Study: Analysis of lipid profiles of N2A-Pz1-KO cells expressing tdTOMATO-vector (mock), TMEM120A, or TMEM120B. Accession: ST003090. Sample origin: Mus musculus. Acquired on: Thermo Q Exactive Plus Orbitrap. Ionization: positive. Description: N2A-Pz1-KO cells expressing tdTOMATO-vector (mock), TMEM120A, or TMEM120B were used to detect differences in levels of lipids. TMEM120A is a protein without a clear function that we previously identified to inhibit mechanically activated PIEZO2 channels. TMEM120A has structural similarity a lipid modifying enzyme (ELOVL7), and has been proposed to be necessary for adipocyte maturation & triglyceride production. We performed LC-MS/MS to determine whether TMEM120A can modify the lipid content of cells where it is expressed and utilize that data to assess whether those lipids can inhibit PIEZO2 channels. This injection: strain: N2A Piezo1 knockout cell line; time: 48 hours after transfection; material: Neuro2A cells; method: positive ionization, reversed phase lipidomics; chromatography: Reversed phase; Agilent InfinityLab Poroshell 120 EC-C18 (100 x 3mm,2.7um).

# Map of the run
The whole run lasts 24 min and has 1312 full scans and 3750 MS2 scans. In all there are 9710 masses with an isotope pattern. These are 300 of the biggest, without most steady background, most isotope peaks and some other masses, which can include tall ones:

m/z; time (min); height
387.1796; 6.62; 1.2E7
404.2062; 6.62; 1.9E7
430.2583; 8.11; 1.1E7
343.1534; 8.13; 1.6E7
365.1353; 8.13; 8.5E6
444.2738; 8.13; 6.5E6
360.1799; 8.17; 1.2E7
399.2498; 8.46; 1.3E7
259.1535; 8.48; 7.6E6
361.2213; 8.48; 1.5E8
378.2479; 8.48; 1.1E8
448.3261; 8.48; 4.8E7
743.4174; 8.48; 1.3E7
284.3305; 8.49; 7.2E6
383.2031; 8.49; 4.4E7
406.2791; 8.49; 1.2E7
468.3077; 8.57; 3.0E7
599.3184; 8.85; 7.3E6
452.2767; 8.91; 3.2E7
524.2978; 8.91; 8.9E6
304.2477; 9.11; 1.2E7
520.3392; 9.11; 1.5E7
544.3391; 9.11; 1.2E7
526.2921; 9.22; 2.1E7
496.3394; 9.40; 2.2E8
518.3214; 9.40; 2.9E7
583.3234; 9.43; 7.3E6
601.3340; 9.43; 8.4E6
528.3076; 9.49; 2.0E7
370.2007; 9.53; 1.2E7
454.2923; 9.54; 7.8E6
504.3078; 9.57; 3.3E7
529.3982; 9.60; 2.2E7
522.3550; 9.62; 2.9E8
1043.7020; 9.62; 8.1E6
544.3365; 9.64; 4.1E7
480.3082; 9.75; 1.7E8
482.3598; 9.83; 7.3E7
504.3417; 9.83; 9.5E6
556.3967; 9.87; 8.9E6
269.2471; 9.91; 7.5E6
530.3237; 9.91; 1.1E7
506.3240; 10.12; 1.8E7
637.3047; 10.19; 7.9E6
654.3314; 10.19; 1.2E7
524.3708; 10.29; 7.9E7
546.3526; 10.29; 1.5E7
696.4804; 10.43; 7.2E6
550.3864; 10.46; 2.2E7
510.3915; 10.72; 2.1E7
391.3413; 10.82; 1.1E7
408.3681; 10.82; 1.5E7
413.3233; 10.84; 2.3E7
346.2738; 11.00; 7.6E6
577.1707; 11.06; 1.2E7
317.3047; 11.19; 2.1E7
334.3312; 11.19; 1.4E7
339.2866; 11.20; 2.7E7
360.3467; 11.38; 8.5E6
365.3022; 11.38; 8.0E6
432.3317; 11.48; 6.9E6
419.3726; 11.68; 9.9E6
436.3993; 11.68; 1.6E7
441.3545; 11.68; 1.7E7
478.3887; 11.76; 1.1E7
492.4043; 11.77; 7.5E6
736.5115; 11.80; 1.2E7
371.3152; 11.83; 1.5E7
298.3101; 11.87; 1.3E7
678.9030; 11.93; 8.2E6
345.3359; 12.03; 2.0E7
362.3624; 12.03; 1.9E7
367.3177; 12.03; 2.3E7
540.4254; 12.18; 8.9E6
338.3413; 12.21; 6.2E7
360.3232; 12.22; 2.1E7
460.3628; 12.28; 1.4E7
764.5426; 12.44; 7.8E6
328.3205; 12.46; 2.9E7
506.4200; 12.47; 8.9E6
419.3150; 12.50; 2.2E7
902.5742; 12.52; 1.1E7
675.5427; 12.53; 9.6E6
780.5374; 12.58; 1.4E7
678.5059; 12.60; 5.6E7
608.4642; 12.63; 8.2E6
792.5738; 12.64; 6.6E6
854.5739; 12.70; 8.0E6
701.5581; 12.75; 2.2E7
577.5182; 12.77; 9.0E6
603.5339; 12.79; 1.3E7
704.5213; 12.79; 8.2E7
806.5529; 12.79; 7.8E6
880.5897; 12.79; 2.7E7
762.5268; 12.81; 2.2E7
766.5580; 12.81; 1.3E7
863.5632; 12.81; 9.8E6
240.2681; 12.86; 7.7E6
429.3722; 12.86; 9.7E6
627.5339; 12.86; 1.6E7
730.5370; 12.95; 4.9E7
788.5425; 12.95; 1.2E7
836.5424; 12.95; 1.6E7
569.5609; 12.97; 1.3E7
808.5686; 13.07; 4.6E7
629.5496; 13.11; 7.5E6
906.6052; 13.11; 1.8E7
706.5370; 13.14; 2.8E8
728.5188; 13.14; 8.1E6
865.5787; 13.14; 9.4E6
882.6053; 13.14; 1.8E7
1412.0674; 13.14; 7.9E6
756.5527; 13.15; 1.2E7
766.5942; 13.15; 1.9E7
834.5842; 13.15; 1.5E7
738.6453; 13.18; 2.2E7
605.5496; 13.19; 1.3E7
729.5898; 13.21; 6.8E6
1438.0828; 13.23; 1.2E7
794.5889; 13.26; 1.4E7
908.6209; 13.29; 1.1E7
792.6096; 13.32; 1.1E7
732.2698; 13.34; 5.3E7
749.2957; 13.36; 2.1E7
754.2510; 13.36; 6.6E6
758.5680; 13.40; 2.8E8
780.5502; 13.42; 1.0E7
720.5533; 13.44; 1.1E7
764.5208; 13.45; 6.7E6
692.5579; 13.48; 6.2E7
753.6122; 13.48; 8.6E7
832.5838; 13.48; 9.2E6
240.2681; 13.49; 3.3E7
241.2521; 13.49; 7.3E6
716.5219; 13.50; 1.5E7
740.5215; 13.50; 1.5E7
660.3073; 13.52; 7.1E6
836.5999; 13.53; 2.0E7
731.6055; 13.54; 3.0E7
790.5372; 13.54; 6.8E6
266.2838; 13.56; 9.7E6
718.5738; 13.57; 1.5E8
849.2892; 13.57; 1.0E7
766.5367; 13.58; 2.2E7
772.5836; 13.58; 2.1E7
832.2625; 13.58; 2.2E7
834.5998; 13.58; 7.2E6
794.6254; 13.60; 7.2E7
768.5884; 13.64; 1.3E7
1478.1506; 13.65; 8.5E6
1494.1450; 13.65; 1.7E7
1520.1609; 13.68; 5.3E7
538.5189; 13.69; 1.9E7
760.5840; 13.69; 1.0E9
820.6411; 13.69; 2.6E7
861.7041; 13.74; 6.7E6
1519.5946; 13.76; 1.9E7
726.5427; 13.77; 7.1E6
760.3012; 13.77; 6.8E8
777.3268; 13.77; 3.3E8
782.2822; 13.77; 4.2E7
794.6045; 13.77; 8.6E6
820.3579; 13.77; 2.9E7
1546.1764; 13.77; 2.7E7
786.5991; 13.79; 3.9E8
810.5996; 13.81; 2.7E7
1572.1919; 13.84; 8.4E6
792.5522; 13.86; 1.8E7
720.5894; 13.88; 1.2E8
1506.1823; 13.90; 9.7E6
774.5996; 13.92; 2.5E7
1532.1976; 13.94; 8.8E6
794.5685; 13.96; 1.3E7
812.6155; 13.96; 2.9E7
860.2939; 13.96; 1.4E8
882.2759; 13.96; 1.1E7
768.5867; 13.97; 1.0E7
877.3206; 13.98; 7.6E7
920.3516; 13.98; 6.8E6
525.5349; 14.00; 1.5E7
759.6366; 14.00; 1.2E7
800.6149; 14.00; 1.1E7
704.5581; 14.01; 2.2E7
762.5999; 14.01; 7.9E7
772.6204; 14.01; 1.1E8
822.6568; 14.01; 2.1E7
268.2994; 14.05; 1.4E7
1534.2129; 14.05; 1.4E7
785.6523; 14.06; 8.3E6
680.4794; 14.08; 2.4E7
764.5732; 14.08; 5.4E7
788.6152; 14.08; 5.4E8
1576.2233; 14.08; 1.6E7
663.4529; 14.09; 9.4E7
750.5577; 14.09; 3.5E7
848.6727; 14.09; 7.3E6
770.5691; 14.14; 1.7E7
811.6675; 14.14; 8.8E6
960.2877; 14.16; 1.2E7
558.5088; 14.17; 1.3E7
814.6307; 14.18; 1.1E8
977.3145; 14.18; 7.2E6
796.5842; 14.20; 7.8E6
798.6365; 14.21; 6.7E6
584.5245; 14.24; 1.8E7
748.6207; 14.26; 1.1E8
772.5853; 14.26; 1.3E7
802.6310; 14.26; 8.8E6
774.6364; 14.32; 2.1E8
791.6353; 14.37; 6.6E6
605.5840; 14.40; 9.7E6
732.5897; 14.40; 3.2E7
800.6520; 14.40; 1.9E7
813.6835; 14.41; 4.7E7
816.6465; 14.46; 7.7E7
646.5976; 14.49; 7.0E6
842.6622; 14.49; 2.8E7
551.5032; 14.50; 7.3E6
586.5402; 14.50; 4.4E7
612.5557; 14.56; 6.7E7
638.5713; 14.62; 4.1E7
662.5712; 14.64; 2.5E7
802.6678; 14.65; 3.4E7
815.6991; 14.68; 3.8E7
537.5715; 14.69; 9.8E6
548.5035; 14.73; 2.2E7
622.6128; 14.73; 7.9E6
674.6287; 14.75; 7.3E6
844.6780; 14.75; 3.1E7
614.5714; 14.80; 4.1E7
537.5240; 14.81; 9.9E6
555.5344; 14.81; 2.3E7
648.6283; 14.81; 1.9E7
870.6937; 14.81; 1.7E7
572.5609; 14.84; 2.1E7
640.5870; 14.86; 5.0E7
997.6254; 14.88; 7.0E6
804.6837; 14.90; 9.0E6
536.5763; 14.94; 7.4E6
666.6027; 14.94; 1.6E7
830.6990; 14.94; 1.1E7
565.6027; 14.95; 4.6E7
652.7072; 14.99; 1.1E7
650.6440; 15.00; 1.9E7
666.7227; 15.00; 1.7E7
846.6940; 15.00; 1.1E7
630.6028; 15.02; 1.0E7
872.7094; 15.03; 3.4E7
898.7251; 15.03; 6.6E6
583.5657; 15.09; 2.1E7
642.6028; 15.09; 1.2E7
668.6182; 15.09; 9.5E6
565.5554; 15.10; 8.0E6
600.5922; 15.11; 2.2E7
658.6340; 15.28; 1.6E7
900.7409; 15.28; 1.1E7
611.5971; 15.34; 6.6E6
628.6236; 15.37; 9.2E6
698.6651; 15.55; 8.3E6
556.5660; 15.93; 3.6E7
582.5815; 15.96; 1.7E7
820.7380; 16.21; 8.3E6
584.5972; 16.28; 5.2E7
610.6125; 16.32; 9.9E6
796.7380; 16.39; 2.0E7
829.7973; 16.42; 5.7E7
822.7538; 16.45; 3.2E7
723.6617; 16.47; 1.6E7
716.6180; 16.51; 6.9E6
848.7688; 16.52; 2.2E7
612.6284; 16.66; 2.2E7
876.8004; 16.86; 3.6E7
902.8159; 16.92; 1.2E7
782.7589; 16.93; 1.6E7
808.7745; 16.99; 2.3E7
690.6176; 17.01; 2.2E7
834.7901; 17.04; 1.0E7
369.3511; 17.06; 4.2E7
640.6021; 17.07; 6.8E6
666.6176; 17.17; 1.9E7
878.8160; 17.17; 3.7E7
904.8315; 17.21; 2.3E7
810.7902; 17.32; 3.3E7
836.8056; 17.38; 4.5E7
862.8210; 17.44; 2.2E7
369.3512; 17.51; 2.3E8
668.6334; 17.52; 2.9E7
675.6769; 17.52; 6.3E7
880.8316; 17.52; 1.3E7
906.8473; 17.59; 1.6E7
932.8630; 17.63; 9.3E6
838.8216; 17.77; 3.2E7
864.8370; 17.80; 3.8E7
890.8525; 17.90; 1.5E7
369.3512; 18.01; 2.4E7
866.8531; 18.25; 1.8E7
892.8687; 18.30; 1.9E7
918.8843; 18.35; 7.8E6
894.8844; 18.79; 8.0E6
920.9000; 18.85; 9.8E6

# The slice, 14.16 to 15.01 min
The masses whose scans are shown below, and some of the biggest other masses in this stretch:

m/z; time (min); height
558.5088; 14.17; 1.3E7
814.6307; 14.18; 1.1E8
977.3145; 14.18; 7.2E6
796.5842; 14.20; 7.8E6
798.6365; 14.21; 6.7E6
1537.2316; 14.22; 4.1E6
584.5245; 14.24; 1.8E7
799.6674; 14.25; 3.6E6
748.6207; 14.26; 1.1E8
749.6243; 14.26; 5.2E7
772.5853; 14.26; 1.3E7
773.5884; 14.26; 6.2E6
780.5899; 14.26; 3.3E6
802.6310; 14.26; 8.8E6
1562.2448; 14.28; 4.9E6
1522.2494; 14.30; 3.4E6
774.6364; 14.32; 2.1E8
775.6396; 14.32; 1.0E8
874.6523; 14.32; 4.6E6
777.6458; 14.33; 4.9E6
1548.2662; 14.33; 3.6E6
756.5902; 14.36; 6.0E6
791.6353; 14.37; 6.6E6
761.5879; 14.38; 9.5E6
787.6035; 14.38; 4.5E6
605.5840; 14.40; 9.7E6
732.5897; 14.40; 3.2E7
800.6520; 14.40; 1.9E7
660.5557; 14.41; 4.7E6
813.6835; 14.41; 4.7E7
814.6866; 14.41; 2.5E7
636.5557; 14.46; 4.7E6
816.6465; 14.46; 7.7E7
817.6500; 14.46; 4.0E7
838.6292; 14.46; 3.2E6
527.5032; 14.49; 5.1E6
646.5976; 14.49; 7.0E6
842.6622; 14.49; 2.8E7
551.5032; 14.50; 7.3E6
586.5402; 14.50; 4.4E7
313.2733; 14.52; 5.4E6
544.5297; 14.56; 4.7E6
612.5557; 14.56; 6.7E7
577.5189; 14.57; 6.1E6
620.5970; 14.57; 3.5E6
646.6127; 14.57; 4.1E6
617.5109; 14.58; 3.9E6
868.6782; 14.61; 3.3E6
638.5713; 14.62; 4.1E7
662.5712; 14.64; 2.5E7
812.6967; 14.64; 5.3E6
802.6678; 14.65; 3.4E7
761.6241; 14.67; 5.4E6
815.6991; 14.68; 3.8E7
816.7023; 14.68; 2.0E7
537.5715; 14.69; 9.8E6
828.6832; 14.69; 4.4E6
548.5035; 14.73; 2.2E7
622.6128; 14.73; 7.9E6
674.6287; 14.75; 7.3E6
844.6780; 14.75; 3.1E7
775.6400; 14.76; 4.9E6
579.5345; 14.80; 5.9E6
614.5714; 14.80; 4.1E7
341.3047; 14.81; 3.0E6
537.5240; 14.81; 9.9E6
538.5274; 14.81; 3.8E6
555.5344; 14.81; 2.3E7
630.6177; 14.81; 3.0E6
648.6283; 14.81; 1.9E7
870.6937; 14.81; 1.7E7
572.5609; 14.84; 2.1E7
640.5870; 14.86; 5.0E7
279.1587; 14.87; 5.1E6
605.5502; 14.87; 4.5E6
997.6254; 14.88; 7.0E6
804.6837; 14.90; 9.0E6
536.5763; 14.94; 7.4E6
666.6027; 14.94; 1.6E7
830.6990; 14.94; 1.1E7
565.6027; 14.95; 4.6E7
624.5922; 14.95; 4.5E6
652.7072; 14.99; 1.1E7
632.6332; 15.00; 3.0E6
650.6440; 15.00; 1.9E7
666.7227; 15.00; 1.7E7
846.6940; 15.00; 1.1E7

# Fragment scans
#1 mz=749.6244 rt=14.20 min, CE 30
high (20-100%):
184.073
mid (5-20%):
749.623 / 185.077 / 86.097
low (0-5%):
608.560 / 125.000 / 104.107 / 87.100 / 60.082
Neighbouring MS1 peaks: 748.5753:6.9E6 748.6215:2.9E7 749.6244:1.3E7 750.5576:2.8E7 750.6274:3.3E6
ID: [M+H]+ of PC O-34:0, C42H86NO7P. The selected precursor is its M+1 isotope peak. (p = 0.92)

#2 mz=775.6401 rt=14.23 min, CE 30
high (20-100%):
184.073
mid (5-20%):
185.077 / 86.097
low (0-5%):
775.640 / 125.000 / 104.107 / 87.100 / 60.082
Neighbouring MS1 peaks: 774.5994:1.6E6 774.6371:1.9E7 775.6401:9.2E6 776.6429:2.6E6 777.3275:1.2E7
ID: Probably PC O-36:1, C44H88NO7P, as [M+H]+. The selected precursor is its M+1 isotope peak. (p = 0.84)

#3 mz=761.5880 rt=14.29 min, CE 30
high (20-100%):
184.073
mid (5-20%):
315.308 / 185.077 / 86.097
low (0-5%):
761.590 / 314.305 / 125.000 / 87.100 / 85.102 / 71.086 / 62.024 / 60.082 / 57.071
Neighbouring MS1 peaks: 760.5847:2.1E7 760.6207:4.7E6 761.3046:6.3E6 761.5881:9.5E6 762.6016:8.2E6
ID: Probably PC 34:1, C42H82NO8P, as [M+H]+. The selected precursor is its M+1 isotope peak. (p = 0.87)

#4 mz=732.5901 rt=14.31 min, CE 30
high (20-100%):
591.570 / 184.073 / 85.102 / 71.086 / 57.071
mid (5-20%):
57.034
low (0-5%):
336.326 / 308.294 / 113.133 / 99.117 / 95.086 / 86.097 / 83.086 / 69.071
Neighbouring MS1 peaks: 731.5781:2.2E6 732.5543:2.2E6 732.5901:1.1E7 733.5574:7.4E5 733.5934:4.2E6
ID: Composition C41H83NO7P+; not identified further. (p = 0.98). Likely class: Glycerophospholipids.
Peaks:
  m/z 57.034 C3H5O+
  m/z 57.071 C4H9+
  m/z 71.086 C5H11+
  m/z 85.102 C6H13+
  m/z 184.073 C5H15NO4P+

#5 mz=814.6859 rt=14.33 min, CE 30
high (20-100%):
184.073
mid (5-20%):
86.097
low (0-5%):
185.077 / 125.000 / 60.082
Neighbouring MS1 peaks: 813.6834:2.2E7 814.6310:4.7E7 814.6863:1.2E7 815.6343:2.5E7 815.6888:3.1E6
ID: [M+H]+ of SM 42:2;O2, C47H93N2O6P. The selected precursor is its M+1 isotope peak. (p = 0.93) The spectrum may be mixed.

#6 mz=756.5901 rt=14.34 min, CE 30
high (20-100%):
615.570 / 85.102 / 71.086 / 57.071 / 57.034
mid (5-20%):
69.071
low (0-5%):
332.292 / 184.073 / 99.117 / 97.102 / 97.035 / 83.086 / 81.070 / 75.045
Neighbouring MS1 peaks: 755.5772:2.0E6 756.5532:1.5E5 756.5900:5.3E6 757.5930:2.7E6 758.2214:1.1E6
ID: Tentative composition C43H83NO7P+. (p = 0.88). Likely class: Glycerophospholipids.
Peaks:
  m/z 57.034 C3H5O+
  m/z 57.071 C4H9+
  m/z 69.071 C5H9+
  m/z 71.086 C5H11+
  m/z 83.086 C6H11+
  m/z 85.102 C6H13+
  m/z 97.102 C7H13+
  m/z 99.117 C7H15+
  m/z 184.073 C5H15NO4P+

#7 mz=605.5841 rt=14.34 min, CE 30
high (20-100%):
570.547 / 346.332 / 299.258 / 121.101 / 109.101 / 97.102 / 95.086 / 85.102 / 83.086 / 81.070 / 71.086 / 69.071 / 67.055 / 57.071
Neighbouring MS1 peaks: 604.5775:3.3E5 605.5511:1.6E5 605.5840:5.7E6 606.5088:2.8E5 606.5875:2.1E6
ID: Low-mass fragments fit 121.101 C9H13+, 109.101 C8H13+, 97.102 C7H13+, 95.086 C7H11+, 85.102 C6H13+, 83.086 C6H11+, 81.070 C6H9+. No formula scored well. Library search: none.

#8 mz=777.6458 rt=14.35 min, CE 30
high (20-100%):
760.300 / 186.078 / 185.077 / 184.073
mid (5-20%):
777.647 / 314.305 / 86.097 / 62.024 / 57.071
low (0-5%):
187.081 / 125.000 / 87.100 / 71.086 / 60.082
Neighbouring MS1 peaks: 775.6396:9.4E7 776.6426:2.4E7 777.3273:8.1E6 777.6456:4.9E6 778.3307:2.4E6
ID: Tentatively the lipid PC O-35:1 (C43H86NO7P, [M+NH4]+). (p = 0.68) The spectrum may be mixed.
Peaks:
  m/z 57.071 C4H9+
  m/z 62.024 CH4NO2+
  m/z 86.097 C5H12N+
  m/z 125.000 C2H6O4P+
  m/z 184.073 C5H15NO4P+
  m/z 777.647 precursor

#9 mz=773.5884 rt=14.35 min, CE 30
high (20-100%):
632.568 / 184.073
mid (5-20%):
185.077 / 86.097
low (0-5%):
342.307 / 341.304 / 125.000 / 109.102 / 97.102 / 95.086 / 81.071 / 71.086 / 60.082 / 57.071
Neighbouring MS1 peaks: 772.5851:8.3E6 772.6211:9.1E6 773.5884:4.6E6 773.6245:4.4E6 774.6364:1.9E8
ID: Composition C43H83NO8P+; not identified further. (p = 0.98) Likely class: Glycerophospholipids. The selected precursor is its M+1 isotope peak. The spectrum may be mixed.

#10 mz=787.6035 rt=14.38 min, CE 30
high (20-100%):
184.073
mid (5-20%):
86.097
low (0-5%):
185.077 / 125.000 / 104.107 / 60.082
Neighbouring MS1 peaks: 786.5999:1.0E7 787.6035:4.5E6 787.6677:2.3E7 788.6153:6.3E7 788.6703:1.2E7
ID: Composition C44H85NO8P+; not identified further. (p = 0.98) Likely class: Glycerophospholipids. The selected precursor is its M+1 isotope peak. The spectrum may be mixed.

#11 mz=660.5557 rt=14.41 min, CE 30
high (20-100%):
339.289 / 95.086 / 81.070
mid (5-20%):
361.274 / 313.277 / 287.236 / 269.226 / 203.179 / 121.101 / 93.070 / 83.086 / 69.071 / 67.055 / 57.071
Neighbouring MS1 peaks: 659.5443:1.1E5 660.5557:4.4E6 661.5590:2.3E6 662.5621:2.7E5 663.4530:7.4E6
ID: Composition C41H74NO5+; not identified further. (p = 1.00). Likely class: Glycerolipids.
Peaks:
  m/z 57.071 C4H9+
  m/z 67.055 C5H7+
  m/z 69.071 C5H9+
  m/z 81.070 C6H9+
  m/z 83.086 C6H11+
  m/z 93.070 C7H9+
  m/z 95.086 C7H11+
  m/z 121.101 C9H13+
  m/z 203.179 C15H23+
  m/z 313.277 C22H35N+•
  m/z 361.274 C23H37O3+

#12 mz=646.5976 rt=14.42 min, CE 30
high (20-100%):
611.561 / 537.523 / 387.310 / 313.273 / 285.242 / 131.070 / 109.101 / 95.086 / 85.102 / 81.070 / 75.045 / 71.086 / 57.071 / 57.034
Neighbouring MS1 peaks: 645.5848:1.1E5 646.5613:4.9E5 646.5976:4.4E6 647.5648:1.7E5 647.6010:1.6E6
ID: Low-mass fragments fit 109.101 C8H13+, 95.086 C7H11+, 85.102 C6H13+, 81.070 C6H9+, 75.045 C3H7O2+. No formula scored well. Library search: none.

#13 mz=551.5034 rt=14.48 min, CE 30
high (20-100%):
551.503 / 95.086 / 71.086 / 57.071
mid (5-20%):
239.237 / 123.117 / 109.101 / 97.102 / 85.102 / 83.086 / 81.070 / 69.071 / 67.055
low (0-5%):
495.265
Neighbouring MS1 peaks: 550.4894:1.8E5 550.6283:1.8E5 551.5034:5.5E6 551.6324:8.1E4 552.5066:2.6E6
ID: Tentative composition C35H67O4+.
Peaks:
  m/z 57.071 C4H9+
  m/z 67.055 C5H7+
  m/z 69.071 C5H9+
  m/z 71.086 C5H11+
  m/z 81.070 C6H9+
  m/z 83.086 C6H11+
  m/z 85.102 C6H13+
  m/z 95.086 C7H11+
  m/z 97.102 C7H13+
  m/z 109.101 C8H13+
  m/z 123.117 C9H15+
  m/z 239.237 C16H31O+
  m/z 551.503 precursor

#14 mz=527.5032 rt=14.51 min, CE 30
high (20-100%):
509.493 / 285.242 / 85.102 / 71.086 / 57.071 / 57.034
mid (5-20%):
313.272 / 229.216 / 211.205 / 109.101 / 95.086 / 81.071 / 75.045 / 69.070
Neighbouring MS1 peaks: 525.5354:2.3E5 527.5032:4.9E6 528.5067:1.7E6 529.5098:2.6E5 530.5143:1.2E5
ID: Composition C33H67O4+; not identified further. (p = 1.00). Likely class: Glycerolipids.
Peaks:
  m/z 57.034 C3H5O+
  m/z 57.071 C4H9+
  m/z 69.070 C5H9+
  m/z 71.086 C5H11+
  m/z 75.045 C3H7O2+
  m/z 81.071 C6H9+
  m/z 85.102 C6H13+
  m/z 95.086 C7H11+
  m/z 109.101 C8H13+
  m/z 211.205 C14H27O+
  m/z 509.493 C33H65O3+ (loss of H2O)

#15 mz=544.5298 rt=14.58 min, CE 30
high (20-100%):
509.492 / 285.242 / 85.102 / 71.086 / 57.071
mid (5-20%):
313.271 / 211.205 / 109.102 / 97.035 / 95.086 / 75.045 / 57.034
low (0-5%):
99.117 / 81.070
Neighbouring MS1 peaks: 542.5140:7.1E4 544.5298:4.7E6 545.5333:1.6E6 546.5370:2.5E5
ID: Composition C33H70NO4+; not identified further.

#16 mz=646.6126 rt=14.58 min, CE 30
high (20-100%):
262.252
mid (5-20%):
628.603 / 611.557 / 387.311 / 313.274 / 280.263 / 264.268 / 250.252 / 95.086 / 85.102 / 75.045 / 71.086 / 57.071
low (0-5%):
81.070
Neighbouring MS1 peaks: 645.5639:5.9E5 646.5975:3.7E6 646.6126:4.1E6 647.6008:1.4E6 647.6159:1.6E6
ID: Composition C42H80NO3+; not identified further.

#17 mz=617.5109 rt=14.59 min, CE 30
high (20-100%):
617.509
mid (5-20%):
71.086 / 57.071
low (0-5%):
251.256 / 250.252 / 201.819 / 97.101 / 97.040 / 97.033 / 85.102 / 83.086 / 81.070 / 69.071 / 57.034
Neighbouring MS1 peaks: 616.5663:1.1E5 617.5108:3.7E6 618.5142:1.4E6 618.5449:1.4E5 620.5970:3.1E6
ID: Low-mass fragments fit 97.101 C7H13+, 97.040 C4H5N2O+, 85.102 C6H13+, 83.086 C6H11+, 81.070 C6H9+. No formula scored well. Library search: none.

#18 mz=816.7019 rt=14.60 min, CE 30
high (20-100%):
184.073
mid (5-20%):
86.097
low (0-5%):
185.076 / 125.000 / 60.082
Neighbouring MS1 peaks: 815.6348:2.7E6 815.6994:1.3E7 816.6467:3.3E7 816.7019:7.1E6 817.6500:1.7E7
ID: Probably SM 42:1;O2, C47H95N2O6P, as [M+H]+. The selected precursor is its M+1 isotope peak. (p = 0.86) The spectrum may be mixed.

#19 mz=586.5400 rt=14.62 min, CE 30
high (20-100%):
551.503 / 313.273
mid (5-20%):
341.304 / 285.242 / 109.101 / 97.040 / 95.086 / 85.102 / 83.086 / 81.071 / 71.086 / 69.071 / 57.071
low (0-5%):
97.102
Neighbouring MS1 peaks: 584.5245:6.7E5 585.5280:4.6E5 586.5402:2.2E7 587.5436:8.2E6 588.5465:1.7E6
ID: diacylglycerol; DG 16:0_16:0; C35H68O5; [M+NH4]+.
Peaks:
  m/z 57.071 C4H9+
  m/z 69.071 C5H9+
  m/z 71.086 C5H11+
  m/z 81.071 C6H9+
  m/z 83.086 C6H11+
  m/z 85.102 C6H13+
  m/z 95.086 C7H11+
  m/z 97.102 C7H13+
  m/z 109.101 C8H13+

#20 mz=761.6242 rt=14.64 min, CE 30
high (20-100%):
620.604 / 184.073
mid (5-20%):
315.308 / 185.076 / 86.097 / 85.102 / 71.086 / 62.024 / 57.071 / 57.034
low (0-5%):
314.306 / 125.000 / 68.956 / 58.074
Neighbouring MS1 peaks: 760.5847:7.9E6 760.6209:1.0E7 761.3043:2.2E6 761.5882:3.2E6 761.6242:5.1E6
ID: Composition C43H87NO7P+; not identified further. (p = 0.96) Likely class: Glycerophospholipids. The selected precursor is its M+1 isotope peak. The spectrum may be mixed.

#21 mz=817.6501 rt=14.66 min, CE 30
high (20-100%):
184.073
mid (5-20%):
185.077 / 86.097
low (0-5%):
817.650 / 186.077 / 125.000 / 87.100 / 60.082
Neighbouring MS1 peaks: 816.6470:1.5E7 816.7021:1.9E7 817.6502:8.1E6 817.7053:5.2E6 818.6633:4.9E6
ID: [M+H]+ of PC 38:1, C46H90NO8P. The selected precursor is its M+1 isotope peak. (p = 0.93)

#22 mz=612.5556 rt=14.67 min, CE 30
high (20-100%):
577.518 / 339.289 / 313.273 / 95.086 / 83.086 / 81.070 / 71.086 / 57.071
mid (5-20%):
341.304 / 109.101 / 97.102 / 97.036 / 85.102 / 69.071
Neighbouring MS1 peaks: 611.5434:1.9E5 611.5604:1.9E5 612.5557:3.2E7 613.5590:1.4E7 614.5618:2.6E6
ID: The fragments point to diacylglycerol: DG 16:0_18:1, C37H70O5, [M+NH4]+.
Peaks:
  m/z 57.071 C4H9+
  m/z 69.071 C5H9+
  m/z 71.086 C5H11+
  m/z 81.070 C6H9+
  m/z 83.086 C6H11+
  m/z 85.102 C6H13+
  m/z 95.086 C7H11+
  m/z 97.102 C7H13+
  m/z 109.101 C8H13+

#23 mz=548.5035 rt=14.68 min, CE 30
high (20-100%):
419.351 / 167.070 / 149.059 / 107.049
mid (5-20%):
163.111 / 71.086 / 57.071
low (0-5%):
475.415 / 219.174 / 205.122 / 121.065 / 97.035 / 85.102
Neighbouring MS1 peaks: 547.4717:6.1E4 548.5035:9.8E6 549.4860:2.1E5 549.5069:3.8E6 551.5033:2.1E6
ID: Likely Irganox 1076, CCCCCCCCCCCCCCCCCCOC(=O)CCc1cc(C(C)(C)C)c(O)c(C(C)(C)C)c1 or a close isomer (C35H62O3, [M+NH4]+). (p = 0.83). Likely class: Fatty Acyls.
Peaks:
  m/z 57.071 C4H9+
  m/z 71.086 C5H11+
  m/z 85.102 C6H13+
  m/z 107.049 C7H7O+
  m/z 149.059 C9H9O2+
  m/z 163.111 C11H15O+
  m/z 167.070 C9H11O3+

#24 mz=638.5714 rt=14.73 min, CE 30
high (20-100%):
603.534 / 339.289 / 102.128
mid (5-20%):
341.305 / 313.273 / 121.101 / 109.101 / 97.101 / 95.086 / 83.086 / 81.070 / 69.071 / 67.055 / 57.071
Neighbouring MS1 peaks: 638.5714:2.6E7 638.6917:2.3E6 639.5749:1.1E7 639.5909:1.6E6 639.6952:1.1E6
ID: Composition C39H76NO5+; not identified further.

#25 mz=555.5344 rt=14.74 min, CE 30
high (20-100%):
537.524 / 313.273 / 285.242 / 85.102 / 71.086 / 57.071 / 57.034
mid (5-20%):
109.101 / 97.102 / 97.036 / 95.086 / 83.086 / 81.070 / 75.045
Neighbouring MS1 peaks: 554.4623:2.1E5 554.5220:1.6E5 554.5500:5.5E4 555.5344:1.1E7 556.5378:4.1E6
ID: Composition C35H71O4+; not identified further. (p = 1.00). Likely class: Glycerolipids.
Peaks:
  m/z 57.034 C3H5O+
  m/z 57.071 C4H9+
  m/z 71.086 C5H11+
  m/z 75.045 C3H7O2+
  m/z 81.070 C6H9+
  m/z 83.086 C6H11+
  m/z 85.102 C6H13+
  m/z 95.086 C7H11+
  m/z 97.102 C7H13+
  m/z 109.101 C8H13+
  m/z 285.242 C17H33O3+

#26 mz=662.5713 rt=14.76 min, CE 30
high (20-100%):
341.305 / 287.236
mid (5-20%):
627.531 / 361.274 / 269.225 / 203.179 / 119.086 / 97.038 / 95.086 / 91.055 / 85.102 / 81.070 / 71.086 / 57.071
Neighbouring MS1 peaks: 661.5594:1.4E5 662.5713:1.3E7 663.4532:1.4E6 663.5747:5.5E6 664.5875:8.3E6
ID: Tentative composition C41H76NO5+.

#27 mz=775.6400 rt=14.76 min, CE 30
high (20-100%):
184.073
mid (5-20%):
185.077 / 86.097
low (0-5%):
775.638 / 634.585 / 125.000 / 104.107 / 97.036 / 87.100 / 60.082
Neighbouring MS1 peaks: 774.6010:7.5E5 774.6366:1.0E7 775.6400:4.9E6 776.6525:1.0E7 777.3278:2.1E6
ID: [M+H]+ of PC O-36:1, C44H88NO7P. The selected precursor is its M+1 isotope peak. (p = 0.92)

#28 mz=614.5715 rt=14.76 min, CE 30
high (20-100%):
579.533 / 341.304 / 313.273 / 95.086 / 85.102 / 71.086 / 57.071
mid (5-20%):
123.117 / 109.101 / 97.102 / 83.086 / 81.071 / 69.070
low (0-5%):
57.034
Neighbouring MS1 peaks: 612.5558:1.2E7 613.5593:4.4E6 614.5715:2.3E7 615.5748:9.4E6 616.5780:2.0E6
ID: DG 16:0_18:0, C37H72O5, [M+NH4]+; diacylglycerol by its class-specific fragments. The spectrum gives chain length, not branching or attachment site.
Peaks:
  m/z 57.034 C3H5O+
  m/z 57.071 C4H9+
  m/z 69.070 C5H9+
  m/z 71.086 C5H11+
  m/z 81.071 C6H9+
  m/z 83.086 C6H11+
  m/z 85.102 C6H13+
  m/z 95.086 C7H11+
  m/z 97.102 C7H13+
  m/z 109.101 C8H13+
  m/z 123.117 C9H15+

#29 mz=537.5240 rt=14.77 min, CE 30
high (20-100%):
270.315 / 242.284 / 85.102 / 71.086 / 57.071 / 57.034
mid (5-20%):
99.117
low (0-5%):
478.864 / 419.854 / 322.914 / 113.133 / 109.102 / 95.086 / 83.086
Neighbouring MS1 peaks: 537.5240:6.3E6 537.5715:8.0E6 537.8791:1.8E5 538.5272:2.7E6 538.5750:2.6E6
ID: Elutes with scan 25, and together they fit one molecule, C35H70O4, as [M+H]+ there and [M+H-H2O]+ here. The ion is then C35H69O3+.
Peaks:
  m/z 57.034 C3H5O+
  m/z 57.071 C4H9+
  m/z 71.086 C5H11+
  m/z 85.102 C6H13+
  m/z 99.117 C7H15+

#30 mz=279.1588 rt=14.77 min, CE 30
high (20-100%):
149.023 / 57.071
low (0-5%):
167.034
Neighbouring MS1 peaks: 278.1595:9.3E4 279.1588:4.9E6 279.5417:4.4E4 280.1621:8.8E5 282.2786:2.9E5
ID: C16H23O4+; most likely C16H22O4 as [M+H]+. No structure assigned. (p = 1.00). Likely class: Benzene and substituted derivatives.
Peaks:
  m/z 57.071 C4H9+
  m/z 149.023 C8H5O3+

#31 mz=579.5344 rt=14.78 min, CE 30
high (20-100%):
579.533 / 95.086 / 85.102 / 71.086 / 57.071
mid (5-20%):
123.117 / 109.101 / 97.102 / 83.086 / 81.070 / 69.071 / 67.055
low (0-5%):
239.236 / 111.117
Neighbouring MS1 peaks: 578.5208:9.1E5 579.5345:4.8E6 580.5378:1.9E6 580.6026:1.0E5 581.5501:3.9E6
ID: Appears at about the same time as scan 28, and the two masses fit one molecule, C37H72O5, as [M+NH4]+ there and [M+H-H2O]+ here. The ion is then C37H71O4+.
Peaks:
  m/z 57.071 C4H9+
  m/z 67.055 C5H7+
  m/z 69.071 C5H9+
  m/z 71.086 C5H11+
  m/z 81.070 C6H9+
  m/z 83.086 C6H11+
  m/z 85.102 C6H13+
  m/z 95.086 C7H11+
  m/z 97.102 C7H13+
  m/z 109.101 C8H13+
  m/z 111.117 C8H15+
  m/z 123.117 C9H15+
  m/z 579.533 precursor

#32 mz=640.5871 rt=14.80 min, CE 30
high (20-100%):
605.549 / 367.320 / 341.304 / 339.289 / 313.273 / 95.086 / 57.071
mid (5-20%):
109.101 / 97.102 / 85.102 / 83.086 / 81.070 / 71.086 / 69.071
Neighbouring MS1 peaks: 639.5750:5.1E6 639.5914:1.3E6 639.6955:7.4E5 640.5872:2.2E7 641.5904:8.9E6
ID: [M+NH4]+ of DG 18:0_18:1, C39H74O5 (rule-based lipid annotation). Double-bond positions are not determined.
Peaks:
  m/z 57.071 C4H9+
  m/z 69.071 C5H9+
  m/z 71.086 C5H11+
  m/z 81.070 C6H9+
  m/z 83.086 C6H11+
  m/z 85.102 C6H13+
  m/z 95.086 C7H11+
  m/z 97.102 C7H13+
  m/z 109.101 C8H13+

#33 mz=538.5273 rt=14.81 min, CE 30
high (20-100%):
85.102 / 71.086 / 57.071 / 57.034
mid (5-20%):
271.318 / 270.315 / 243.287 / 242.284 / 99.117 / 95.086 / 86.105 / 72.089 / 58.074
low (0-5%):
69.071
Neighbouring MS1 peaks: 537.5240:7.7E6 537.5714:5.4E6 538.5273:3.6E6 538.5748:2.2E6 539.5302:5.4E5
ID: Low-mass fragments fit 99.117 C7H15+, 95.086 C7H11+, 85.102 C6H13+, 71.086 C5H11+. No formula scored well. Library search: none.

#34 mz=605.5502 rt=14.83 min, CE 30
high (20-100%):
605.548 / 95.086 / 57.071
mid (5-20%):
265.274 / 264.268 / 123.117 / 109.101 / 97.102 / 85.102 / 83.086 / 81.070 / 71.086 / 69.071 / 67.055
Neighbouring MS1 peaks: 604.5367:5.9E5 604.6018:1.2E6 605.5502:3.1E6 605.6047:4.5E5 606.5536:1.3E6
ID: Elutes with scan 32, and together they fit one molecule, C39H74O5, as [M+NH4]+ there and [M+H-H2O]+ here. Going by this scan only: Low-mass fragments fit 123.117 C9H15+, 109.101 C8H13+, 97.102 C7H13+, 95.086 C7H11+, 85.102 C6H13+, 83.086 C6H11+, 81.070 C6H9+. No formula scored well. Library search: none.

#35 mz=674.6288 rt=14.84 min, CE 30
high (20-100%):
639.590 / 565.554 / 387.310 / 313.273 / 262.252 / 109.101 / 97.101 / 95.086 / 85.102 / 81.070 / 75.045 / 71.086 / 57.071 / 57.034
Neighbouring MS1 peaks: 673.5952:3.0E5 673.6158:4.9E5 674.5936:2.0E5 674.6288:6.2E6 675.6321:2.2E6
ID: Low-mass fragments fit 109.101 C8H13+, 97.101 C7H13+, 95.086 C7H11+, 85.102 C6H13+, 81.070 C6H9+, 75.045 C3H7O2+. No formula scored well. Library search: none.

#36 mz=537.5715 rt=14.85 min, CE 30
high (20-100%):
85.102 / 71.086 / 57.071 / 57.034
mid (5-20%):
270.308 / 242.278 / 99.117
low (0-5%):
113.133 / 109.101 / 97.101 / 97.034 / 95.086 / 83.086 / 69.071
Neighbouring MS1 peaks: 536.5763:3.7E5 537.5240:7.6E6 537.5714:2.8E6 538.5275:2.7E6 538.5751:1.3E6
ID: [M+H]+ of C35H72N2O; a weak lead is 1-hexadecyl-3-octadecylurea, CCCCCCCCCCCCCCCCCCNC(=O)NCCCCCCCCCCCCCCCC or something close to it. (p = 0.59) Likely class: Organic carbonic acids and derivatives. This scan alone may not settle the call. The spectrum may be mixed.
Peaks:
  m/z 57.034 C3H5O+
  m/z 57.071 C4H9+
  m/z 71.086 C5H11+
  m/z 85.102 C6H13+
  m/z 99.117 C7H15+
  m/z 113.133 C8H17+

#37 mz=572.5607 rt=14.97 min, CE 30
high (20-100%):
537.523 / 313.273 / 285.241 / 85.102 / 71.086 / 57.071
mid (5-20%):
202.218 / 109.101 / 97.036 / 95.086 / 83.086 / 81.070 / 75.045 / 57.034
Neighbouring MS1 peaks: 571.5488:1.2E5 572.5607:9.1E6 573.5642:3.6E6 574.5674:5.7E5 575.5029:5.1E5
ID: This mass peaks at the same time as that of scan 25, and together they fit one molecule, C35H70O4, as [M+H]+ there and [M+NH4]+ here. So this ion is probably C35H74NO4+.

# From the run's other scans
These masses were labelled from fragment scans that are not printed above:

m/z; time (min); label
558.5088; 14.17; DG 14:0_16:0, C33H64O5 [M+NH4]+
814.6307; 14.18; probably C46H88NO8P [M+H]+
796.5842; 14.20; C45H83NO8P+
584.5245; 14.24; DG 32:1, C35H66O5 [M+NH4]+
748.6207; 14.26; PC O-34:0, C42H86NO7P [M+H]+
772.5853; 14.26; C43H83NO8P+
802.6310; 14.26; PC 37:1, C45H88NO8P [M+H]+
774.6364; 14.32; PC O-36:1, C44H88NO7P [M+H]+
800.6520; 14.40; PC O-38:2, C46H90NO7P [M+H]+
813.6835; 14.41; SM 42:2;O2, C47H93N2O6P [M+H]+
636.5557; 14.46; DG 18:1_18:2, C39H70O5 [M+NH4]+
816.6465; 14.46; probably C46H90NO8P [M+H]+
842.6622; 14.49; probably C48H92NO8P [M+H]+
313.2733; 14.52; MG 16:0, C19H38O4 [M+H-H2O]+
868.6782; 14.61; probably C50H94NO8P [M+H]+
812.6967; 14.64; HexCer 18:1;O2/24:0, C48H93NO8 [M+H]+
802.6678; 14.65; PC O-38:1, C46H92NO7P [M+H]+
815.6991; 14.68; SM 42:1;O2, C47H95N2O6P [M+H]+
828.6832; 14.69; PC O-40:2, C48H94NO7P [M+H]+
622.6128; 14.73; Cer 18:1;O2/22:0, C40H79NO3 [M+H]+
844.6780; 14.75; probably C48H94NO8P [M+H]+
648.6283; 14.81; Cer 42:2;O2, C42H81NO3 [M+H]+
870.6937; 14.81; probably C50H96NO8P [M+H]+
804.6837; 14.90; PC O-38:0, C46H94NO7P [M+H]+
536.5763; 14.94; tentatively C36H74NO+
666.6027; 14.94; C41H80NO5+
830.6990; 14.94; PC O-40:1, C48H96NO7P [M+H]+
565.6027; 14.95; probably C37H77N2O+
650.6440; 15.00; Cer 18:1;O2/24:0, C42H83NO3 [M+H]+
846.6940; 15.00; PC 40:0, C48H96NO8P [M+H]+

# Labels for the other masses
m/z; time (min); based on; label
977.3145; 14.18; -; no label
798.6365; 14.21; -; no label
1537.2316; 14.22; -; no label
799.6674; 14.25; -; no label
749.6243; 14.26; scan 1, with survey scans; probably an isotope peak of 748.6207
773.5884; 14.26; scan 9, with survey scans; probably an isotope peak of 772.5853
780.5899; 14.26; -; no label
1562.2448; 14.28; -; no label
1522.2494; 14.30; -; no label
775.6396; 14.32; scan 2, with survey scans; probably an isotope peak of 774.6364
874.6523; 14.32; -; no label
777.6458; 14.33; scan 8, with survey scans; probably an isotope peak of 774.6364, and not the ion that its scan alone suggests
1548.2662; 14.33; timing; probably [2M+H]+ of the molecule that gives 774.6364 (PC O-36:1)
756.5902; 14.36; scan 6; tentatively C43H83NO7P+
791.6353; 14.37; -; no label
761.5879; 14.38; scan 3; perhaps an isotope peak of C42H83NO8P+
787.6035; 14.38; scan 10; perhaps an isotope peak of C44H85NO8P+
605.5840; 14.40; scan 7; no label
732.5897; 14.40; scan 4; C41H83NO7P+
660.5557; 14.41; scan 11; C41H74NO5+
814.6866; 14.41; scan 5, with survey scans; probably an isotope peak of 813.6835
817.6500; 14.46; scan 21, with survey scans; probably an isotope peak of 816.6465
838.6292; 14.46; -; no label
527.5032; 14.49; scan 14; C33H67O4+
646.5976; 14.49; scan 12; no label
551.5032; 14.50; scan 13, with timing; probably [M+H-H2O]+ of the molecule that gives 586.5402 (DG 16:0_16:0)
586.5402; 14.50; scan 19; DG 16:0_16:0, C35H68O5 [M+NH4]+
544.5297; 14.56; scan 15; probably C33H70NO4+
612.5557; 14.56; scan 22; DG 16:0_18:1, C37H70O5 [M+NH4]+
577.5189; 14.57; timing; probably [M+H-H2O]+ of the molecule that gives 612.5557 (DG 16:0_18:1)
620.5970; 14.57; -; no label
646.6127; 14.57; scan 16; probably C42H80NO3+
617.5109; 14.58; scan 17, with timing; probably [M+Na]+ of the molecule that gives 612.5557 (DG 16:0_18:1)
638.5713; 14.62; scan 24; probably C39H76NO5+
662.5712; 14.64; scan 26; tentatively C41H76NO5+
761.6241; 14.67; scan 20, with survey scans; probably an isotope peak of 760.6208
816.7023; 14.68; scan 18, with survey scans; probably an isotope peak of 815.6991
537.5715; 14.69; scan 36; tentatively 1-hexadecyl-3-octadecylurea or an isomer, C35H72N2O [M+H]+ (the spectrum may be mixed), usually a lab contaminant
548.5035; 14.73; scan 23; likely Irganox 1076 or an isomer, C35H62O3 [M+NH4]+, usually a lab contaminant
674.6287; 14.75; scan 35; no label
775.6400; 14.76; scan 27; perhaps an isotope peak of C44H89NO7P+
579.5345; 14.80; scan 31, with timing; probably [M+H-H2O]+ of the molecule that gives 614.5714 (DG 16:0_18:0)
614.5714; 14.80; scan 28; DG 16:0_18:0, C37H72O5 [M+NH4]+
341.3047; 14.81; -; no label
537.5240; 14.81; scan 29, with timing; probably [M+H-H2O]+ of the molecule that gives 555.5344 (C35H70O4)
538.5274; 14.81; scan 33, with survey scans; probably an isotope peak of 537.5240
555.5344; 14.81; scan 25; C35H71O4+, which with 572.5609 and 537.5240 fits [M+H]+ of C35H70O4
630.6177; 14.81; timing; probably [M+H-H2O]+ of the molecule that gives 648.6283 (Cer 42:2;O2)
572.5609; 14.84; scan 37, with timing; probably [M+NH4]+ of the molecule that gives 555.5344 (C35H70O4)
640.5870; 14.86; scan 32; DG 18:0_18:1, C39H74O5 [M+NH4]+
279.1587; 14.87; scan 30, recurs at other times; probably C16H22O4 [M+H]+ (perhaps background, or a peak's tail)
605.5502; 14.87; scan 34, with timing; probably [M+H-H2O]+ of the molecule that gives 640.5870 (DG 18:0_18:1)
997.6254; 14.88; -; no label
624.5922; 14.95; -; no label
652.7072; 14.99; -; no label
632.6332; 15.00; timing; probably [M+H-H2O]+ of the molecule that gives 650.6440 (Cer 18:1;O2/24:0)
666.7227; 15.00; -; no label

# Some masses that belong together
- At 14.32 min, 2 masses probably come from one molecule, PC O-36:1 (C44H88NO7P): 774.6364 [M+H]+ and 1548.2662 [2M+H]+.
- At 14.50 min, 2 masses probably come from one molecule, DG 16:0_16:0 (C35H68O5): 586.5402 [M+NH4]+ and 551.5032 [M+H-H2O]+.
- At 14.56 min, 3 masses probably come from one molecule, DG 16:0_18:1 (C37H70O5): 612.5557 [M+NH4]+, 617.5109 [M+Na]+ and 577.5189 [M+H-H2O]+.
- At 14.80 min, 2 masses probably come from one molecule, DG 16:0_18:0 (C37H72O5): 614.5714 [M+NH4]+ and 579.5345 [M+H-H2O]+.
- At 14.81 min, 2 masses probably come from one molecule, Cer 42:2;O2 (C42H81NO3): 648.6283 [M+H]+ and 630.6177 [M+H-H2O]+.
- At 14.81 min, 3 masses probably come from one molecule, C35H70O4: 555.5344 [M+H]+, 572.5609 [M+NH4]+ and 537.5240 [M+H-H2O]+.
- At 14.86 min, 2 masses probably come from one molecule, DG 18:0_18:1 (C39H74O5): 640.5870 [M+NH4]+ and 605.5502 [M+H-H2O]+.
- At 15.00 min, 2 masses probably come from one molecule, Cer 18:1;O2/24:0 (C42H83NO3): 650.6440 [M+H]+ and 632.6332 [M+H-H2O]+.